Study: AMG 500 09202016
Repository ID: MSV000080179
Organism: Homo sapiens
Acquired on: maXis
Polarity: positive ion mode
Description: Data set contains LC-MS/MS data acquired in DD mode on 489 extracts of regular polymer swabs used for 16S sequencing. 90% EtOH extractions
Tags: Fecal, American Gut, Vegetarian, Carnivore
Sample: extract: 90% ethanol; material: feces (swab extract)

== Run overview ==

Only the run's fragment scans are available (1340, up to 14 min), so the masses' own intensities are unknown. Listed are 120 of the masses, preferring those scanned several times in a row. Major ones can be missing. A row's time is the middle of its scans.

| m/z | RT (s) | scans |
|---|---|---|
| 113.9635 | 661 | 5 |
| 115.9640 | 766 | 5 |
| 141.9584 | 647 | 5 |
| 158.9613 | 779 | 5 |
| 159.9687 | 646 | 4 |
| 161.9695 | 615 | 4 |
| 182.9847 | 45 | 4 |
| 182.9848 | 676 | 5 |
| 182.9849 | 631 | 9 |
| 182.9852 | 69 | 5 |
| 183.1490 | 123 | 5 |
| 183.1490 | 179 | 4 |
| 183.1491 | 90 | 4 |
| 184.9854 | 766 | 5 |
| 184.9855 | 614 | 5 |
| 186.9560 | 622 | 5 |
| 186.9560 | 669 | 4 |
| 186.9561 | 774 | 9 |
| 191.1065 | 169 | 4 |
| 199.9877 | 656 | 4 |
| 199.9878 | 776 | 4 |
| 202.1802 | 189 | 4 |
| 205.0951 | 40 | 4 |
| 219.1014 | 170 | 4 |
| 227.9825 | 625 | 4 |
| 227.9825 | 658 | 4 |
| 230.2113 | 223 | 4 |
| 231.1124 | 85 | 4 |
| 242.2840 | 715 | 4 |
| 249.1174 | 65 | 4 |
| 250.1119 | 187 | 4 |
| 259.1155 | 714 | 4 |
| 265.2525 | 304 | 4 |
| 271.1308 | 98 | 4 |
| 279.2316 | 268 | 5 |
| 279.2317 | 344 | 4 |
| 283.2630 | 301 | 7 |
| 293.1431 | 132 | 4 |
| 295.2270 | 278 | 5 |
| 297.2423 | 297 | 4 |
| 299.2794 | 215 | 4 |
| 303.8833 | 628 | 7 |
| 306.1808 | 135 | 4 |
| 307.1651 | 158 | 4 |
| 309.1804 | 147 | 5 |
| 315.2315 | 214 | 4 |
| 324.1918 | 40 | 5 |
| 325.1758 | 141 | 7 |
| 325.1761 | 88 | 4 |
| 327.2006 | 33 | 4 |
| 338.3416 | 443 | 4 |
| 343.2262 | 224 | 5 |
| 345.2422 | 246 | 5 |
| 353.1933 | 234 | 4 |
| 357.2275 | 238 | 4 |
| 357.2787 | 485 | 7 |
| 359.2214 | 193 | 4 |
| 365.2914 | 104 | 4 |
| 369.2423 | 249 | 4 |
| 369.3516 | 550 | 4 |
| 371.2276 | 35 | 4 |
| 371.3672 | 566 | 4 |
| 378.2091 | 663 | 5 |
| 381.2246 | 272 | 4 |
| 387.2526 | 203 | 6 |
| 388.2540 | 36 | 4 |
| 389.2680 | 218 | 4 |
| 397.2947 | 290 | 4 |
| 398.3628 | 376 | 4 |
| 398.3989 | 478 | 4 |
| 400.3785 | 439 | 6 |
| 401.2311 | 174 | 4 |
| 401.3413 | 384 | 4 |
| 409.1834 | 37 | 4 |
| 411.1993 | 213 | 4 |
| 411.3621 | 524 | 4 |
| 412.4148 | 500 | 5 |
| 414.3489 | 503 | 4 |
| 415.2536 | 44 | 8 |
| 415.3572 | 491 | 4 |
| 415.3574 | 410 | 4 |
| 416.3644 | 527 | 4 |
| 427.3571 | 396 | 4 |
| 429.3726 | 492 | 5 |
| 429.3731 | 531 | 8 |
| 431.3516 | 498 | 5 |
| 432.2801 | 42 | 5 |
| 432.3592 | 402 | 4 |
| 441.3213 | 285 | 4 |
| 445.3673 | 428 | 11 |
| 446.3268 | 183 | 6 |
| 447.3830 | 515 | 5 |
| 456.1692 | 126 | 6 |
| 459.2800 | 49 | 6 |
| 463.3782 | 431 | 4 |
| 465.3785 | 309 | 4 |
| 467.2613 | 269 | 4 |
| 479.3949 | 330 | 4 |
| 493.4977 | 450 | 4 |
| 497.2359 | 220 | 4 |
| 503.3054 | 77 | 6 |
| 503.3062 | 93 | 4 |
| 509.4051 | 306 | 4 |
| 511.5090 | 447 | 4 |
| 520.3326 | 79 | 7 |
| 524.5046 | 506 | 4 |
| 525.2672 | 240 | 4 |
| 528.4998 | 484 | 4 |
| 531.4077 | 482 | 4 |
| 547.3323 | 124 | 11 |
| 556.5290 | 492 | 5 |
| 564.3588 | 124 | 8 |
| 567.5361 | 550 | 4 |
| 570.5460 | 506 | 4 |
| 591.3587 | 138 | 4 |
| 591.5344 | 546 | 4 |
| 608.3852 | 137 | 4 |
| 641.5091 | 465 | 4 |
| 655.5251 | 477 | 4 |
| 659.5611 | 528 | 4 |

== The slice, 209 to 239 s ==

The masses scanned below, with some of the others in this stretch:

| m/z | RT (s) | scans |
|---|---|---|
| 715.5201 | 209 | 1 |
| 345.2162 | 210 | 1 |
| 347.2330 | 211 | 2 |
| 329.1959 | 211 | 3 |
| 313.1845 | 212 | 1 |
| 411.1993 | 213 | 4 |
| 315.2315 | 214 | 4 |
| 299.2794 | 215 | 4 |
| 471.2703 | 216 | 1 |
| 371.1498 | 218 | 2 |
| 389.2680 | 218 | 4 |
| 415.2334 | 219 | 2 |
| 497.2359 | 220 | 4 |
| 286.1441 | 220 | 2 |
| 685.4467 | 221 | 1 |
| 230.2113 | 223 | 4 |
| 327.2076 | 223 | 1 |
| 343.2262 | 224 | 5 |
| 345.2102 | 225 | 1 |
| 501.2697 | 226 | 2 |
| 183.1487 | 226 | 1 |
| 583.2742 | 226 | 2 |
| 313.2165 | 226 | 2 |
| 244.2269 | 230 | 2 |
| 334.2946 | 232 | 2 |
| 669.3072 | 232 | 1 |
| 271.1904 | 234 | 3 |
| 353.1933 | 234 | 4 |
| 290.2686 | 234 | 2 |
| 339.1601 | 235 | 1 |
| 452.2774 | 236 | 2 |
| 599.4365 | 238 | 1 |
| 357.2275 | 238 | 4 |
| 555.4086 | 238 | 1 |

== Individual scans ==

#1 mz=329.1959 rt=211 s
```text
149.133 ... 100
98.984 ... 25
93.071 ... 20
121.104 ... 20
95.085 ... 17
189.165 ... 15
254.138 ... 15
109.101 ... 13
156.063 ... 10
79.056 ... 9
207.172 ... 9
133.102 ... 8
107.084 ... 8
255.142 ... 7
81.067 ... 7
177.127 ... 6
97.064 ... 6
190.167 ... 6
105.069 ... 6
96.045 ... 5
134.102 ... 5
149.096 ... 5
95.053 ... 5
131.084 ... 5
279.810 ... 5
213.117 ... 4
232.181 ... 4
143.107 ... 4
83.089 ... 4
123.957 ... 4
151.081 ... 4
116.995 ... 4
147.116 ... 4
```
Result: C17H29O6+; most likely C17H28O6 as [M+H]+. No structure assigned. This scan alone may not settle the call.
Annotated peaks: m/z 93.071 C7H9+; m/z 95.085 C7H11+; m/z 105.069 C8H9+; m/z 109.101 C8H13+; m/z 143.107 C8H15O2+; m/z 147.116 C11H15+; m/z 149.096 C10H13O+; m/z 149.133 C11H17+; m/z 177.127 C12H17O+

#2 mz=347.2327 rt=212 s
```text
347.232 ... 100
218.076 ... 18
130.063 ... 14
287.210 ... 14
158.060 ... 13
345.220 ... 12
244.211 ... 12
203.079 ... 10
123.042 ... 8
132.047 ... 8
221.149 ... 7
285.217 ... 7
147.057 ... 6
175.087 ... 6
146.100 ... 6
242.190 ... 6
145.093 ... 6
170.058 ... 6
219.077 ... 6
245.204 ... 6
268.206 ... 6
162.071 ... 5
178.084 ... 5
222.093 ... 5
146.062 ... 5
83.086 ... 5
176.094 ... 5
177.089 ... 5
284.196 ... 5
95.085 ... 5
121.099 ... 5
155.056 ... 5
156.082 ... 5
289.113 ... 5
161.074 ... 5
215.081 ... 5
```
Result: Low-mass fragments fit 95.085 C7H11+. Formula: undetermined. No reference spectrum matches.

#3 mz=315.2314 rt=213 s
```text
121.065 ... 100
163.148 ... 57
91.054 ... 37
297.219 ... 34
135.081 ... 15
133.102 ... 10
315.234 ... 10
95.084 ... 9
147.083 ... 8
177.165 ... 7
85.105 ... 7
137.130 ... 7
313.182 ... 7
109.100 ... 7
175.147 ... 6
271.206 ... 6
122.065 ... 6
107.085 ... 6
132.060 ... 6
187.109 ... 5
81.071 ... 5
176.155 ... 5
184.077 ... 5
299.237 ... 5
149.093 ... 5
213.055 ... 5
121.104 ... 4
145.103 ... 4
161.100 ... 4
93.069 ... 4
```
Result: C21H31O2+; most likely C21H30O2 as [M+H]+. No structure assigned. Class: Steroids and steroid derivatives.
Ranked candidates for C21H30O2 [M+H]+: CC(O)C1CCC2C3CCC4=CC(=O)C=CC4(C)C3CCC12C (in silico) (0.11); CCC1(O)CCC2C3CCC4=CC(=O)C=CC4(C)C3CCC21C (0.06); other (0.83)
Annotated peaks: m/z 91.054 C7H7+; m/z 93.069 C7H9+; m/z 95.084 C7H11+; m/z 107.085 C8H11+; m/z 109.100 C8H13+; m/z 121.065 C8H9O+; m/z 135.081 C9H11O+; m/z 163.148 C12H19+; m/z 175.147 C13H19+; m/z 271.206 C19H27O+ (loss of C2H4O); m/z 315.234 C21H31O2+ (precursor)

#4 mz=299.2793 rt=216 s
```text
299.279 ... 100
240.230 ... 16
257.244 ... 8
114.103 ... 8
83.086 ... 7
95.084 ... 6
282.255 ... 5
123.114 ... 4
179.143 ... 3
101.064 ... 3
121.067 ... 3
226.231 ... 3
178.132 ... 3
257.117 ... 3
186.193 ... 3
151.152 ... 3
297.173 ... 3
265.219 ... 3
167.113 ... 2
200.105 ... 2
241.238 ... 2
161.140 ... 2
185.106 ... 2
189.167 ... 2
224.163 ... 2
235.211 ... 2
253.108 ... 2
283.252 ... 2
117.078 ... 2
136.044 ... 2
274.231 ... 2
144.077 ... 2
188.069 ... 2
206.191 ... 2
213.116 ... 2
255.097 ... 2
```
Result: Low-mass fragments fit 161.140 C6H17N4O+, 83.086 C6H11+. Formula: undetermined. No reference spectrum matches.

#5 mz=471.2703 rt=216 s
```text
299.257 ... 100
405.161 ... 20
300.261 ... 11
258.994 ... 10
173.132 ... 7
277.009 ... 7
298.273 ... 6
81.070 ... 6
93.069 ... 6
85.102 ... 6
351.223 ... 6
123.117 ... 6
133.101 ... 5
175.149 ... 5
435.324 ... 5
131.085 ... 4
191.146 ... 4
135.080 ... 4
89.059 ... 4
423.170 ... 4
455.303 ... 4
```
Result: Tentatively the lipid LPG 15:0 (C21H43O9P, [M+H]+).
Annotated peaks: m/z 81.070 C6H9+; m/z 85.102 C6H13+; m/z 89.059 C4H9O2+; m/z 93.069 C7H9+; m/z 123.117 C9H15+; m/z 131.085 C10H11+; m/z 133.101 C10H13+; m/z 135.080 C9H11O+; m/z 173.132 C13H17+; m/z 299.257 C18H35O3+

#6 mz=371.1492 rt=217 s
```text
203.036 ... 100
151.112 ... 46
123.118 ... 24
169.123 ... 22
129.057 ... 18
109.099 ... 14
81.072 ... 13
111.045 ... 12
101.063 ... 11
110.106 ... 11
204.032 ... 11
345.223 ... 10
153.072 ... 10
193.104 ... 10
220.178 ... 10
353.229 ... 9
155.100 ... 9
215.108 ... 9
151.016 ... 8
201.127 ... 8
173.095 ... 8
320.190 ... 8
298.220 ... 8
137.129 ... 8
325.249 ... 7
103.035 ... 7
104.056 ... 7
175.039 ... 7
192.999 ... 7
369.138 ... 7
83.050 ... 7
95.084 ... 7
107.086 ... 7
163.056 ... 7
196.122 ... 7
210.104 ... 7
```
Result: Tentative composition C21H23O6+. Much of the strong signal is not assigned to this ion.

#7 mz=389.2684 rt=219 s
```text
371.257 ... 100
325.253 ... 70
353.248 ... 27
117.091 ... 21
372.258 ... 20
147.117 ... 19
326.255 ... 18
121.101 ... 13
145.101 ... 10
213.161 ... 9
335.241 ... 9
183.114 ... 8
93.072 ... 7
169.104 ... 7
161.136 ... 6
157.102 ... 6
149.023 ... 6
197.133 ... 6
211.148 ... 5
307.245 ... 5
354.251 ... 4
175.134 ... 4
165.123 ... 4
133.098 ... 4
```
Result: Composition C24H37O4+; not identified further. Class: Steroids and steroid derivatives.
Annotated peaks: m/z 117.091 C6H13O2+; m/z 121.101 C9H13+; m/z 145.101 C11H13+; m/z 147.117 C11H15+; m/z 149.023 C8H5O3+; m/z 157.102 C12H13+; m/z 197.133 C15H17+; m/z 211.148 C16H19+; m/z 325.253 C23H33O+ (loss of CH2O2 + H2O); m/z 353.248 C24H33O2+ (loss of 2 H2O); m/z 371.257 C24H35O3+ (loss of H2O)

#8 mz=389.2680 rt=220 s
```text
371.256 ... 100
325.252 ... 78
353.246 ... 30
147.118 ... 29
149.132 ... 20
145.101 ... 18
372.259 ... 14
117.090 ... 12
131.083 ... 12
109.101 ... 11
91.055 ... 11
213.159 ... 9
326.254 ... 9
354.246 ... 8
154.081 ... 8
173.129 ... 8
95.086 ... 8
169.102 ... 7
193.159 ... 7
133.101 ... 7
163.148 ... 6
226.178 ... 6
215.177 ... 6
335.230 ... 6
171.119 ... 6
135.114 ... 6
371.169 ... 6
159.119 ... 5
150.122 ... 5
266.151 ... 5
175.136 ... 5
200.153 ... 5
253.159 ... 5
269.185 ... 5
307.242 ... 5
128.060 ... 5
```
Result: C24H37O4+; most likely C24H36O4 as [M+H]+. No structure assigned. Class: Steroids and steroid derivatives.
Ranked candidates for C24H36O4 [M+H]+: 3,12-Diketocholanic acid, CC(CCC(=O)O)C1CCC2C3CCC4CC(=O)CCC4(C)C3CC(=O)C12C (0.31); other (0.69)
Annotated peaks: m/z 95.086 C7H11+; m/z 109.101 C8H13+; m/z 133.101 C10H13+; m/z 145.101 C11H13+; m/z 149.132 C11H17+; m/z 163.148 C12H19+; m/z 193.159 C13H21O+; m/z 307.242 C23H31+; m/z 325.252 C23H33O+ (loss of CH2O2 + H2O); m/z 371.256 C24H35O3+ (loss of H2O)

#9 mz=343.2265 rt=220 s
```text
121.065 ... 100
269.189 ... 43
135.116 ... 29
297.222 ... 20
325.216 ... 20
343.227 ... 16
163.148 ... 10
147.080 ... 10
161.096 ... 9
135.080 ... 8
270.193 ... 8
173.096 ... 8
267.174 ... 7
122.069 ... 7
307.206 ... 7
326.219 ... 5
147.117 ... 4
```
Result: Composition C22H31O3+; not identified further. Class: Steroids and steroid derivatives.
Annotated peaks: m/z 121.065 C8H9O+; m/z 135.080 C9H11O+; m/z 135.116 C10H15+; m/z 147.080 C10H11O+; m/z 147.117 C11H15+; m/z 161.096 C11H13O+; m/z 163.148 C12H19+; m/z 173.096 C12H13O+; m/z 267.174 C19H23O+ (loss of C3H8O2); m/z 269.189 C19H25O+ (loss of C3H6O2); m/z 297.222 C21H29O+ (loss of CH2O2); m/z 307.206 C22H27O+ (loss of 2 H2O); m/z 325.216 C22H29O2+ (loss of H2O); m/z 343.227 C22H31O3+ (precursor)

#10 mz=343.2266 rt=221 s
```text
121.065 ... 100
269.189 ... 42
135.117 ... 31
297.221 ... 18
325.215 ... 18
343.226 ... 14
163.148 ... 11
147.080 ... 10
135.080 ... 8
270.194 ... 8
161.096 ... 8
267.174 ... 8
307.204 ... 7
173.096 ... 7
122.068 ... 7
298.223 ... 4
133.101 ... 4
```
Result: Composition C22H31O3+; not identified further. Class: Steroids and steroid derivatives.
Annotated peaks: m/z 121.065 C8H9O+; m/z 133.101 C10H13+; m/z 135.080 C9H11O+; m/z 135.117 C10H15+; m/z 147.080 C10H11O+; m/z 161.096 C11H13O+; m/z 163.148 C12H19+; m/z 173.096 C12H13O+; m/z 267.174 C19H23O+ (loss of C3H8O2); m/z 269.189 C19H25O+ (loss of C3H6O2); m/z 297.221 C21H29O+ (loss of CH2O2); m/z 307.204 C22H27O+ (loss of 2 H2O); m/z 325.215 C22H29O2+ (loss of H2O); m/z 343.226 C22H31O3+ (precursor)

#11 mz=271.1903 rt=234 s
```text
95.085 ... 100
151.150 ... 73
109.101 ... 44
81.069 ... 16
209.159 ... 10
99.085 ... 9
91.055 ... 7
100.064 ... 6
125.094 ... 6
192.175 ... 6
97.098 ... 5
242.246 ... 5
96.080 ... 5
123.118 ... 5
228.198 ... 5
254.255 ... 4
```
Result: C15H27O4+; most likely C15H26O4 as [M+H]+. No structure assigned. This scan alone may not settle the call.
Annotated peaks: m/z 81.069 C6H9+; m/z 91.055 C7H7+; m/z 95.085 C7H11+; m/z 109.101 C8H13+

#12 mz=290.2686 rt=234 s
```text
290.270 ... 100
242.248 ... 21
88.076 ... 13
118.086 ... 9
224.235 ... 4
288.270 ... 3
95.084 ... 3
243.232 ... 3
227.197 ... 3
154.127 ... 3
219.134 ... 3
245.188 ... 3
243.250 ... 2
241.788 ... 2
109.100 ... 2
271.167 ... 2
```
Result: Tentative composition C16H36NO3+.
Ranked candidates for C16H36NO3 [M]+: dodecyl-hydroxy-bis(2-hydroxyethyl)azanium, CCCCCCCCCCCC[N+](O)(CCO)CCO (0.43); other (0.57)
Annotated peaks: m/z 88.076 C4H10NO+; m/z 109.100 C8H13+; m/z 118.086 C5H12NO2+; m/z 242.248 C15H32NO+ (loss of CH4O2); m/z 243.232 C15H31O2+ (loss of CH5NO); m/z 290.270 C16H36NO3+ (precursor)

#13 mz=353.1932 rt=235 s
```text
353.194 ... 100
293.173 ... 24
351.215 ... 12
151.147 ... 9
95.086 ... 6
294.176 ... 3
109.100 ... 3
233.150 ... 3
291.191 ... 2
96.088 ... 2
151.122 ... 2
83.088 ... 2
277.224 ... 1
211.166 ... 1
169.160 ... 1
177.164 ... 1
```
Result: Tentative composition C17H30NaO6+. This scan alone may not settle the call.
Annotated peaks: m/z 95.086 C7H11+; m/z 109.100 C8H13+; m/z 177.164 C13H21+; m/z 211.166 C11H24NaO2+; m/z 293.173 C17H25O4+; m/z 353.194 C17H30NaO6+ (precursor)

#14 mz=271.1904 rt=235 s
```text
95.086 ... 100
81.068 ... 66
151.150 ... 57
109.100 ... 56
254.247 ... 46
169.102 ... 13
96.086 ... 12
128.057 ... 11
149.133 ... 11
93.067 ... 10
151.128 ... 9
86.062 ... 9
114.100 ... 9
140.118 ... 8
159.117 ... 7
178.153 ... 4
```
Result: Composition C15H27O4+; not identified further. This scan alone may not settle the call. Much of the strong signal is not assigned to this ion.

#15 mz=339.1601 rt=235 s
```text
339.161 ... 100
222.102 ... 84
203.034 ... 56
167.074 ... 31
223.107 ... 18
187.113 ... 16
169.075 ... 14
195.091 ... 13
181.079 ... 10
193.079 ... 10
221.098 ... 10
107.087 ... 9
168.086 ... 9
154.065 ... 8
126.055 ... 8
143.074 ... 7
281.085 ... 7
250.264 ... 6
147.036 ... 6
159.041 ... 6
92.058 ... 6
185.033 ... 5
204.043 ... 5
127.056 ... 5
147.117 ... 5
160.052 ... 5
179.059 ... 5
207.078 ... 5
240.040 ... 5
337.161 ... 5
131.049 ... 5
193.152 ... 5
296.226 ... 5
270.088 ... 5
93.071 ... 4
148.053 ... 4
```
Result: C22H19N4+; most likely C22H18N4 as [M+H]+. No structure assigned. Class: Indoles and derivatives.
Ranked candidates for C22H18N4 [M+H]+: 2,5-bis(3-indolylmethyl)pyrazine, c1ccc2c(Cc3cnc(Cc4c[nH]c5ccccc45)cn3)c[nH]c2c1 (0.47); other (0.53)
Annotated peaks: m/z 154.065 C11H8N+; m/z 169.075 C11H9N2+; m/z 179.059 C12H7N2+; m/z 195.091 C13H11N2+; m/z 222.102 C14H12N3+; m/z 339.161 C22H19N4+ (precursor)

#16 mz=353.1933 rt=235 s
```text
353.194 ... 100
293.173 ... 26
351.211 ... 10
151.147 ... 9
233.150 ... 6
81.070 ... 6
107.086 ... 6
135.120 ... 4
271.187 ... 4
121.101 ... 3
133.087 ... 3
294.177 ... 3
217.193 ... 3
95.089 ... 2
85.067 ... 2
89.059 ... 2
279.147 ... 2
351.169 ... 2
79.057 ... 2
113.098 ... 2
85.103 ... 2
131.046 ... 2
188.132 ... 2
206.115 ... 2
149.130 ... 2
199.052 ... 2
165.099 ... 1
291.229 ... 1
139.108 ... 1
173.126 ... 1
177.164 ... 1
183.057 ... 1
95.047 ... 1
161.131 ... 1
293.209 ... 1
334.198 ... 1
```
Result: Composition C17H30NaO6+; not identified further.
Annotated peaks: m/z 81.070 C6H9+; m/z 89.059 C4H9O2+; m/z 95.047 C4H8NaO+; m/z 107.086 C8H11+; m/z 121.101 C9H13+; m/z 131.046 C7H8NaO+; m/z 151.147 C11H19+; m/z 177.164 C13H21+; m/z 233.150 C13H22NaO2+; m/z 271.187 C13H28NaO4+ (loss of C4H2O2); m/z 293.173 C15H26NaO4+ (loss of C2H4O2); m/z 353.194 C17H30NaO6+ (precursor)

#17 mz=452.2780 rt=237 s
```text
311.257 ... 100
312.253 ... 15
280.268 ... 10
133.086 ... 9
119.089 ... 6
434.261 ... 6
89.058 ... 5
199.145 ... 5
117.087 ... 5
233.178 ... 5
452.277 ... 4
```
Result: LPE 16:1, C21H42NO7P, [M+H]+; lysophosphatidylethanolamine by its class-specific fragments. Double-bond position and branching are not determined.
Annotated peaks: m/z 133.086 C6H13O3+; m/z 311.257 C19H35O3+; m/z 312.253 C18H34NO3+; m/z 452.277 C21H43NO7P+ (precursor)

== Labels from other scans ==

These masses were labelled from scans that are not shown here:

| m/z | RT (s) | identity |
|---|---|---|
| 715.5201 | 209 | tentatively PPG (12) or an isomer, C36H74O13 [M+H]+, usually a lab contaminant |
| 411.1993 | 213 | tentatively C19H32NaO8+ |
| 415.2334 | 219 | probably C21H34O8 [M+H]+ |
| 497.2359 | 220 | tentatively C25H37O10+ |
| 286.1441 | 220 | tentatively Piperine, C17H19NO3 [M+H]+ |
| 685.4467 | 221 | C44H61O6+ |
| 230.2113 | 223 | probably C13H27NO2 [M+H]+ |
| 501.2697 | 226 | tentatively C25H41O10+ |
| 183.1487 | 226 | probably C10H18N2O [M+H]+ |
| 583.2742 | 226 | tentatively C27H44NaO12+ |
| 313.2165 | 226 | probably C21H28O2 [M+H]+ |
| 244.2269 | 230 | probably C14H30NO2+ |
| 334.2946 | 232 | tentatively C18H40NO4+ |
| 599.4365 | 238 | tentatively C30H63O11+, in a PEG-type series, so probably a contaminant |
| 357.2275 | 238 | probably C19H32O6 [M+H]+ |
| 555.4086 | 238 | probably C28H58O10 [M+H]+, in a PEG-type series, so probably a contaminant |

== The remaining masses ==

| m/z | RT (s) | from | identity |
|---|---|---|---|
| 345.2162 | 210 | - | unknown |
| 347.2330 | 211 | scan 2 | unknown |
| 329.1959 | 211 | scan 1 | probably C17H28O6 [M+H]+ |
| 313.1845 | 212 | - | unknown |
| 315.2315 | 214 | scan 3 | probably C21H30O2 [M+H]+ |
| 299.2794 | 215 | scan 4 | unknown |
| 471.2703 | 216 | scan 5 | tentatively LPG 15:0, C21H43O9P [M+H]+ |
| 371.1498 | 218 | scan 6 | tentatively C21H23O6+ (the spectrum may be mixed) |
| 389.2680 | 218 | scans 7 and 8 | probably C24H36O4 [M+H]+ |
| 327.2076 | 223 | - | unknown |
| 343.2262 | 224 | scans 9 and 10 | C22H31O3+ |
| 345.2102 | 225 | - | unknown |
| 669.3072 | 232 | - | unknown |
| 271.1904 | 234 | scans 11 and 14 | probably C15H26O4 [M+H]+ |
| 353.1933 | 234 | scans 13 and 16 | tentatively C17H30NaO6+ |
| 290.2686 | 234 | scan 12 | tentatively C16H36NO3+ |
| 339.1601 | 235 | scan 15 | probably C22H18N4 [M+H]+ |
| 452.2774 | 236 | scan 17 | LPE 16:1, C21H42NO7P [M+H]+ |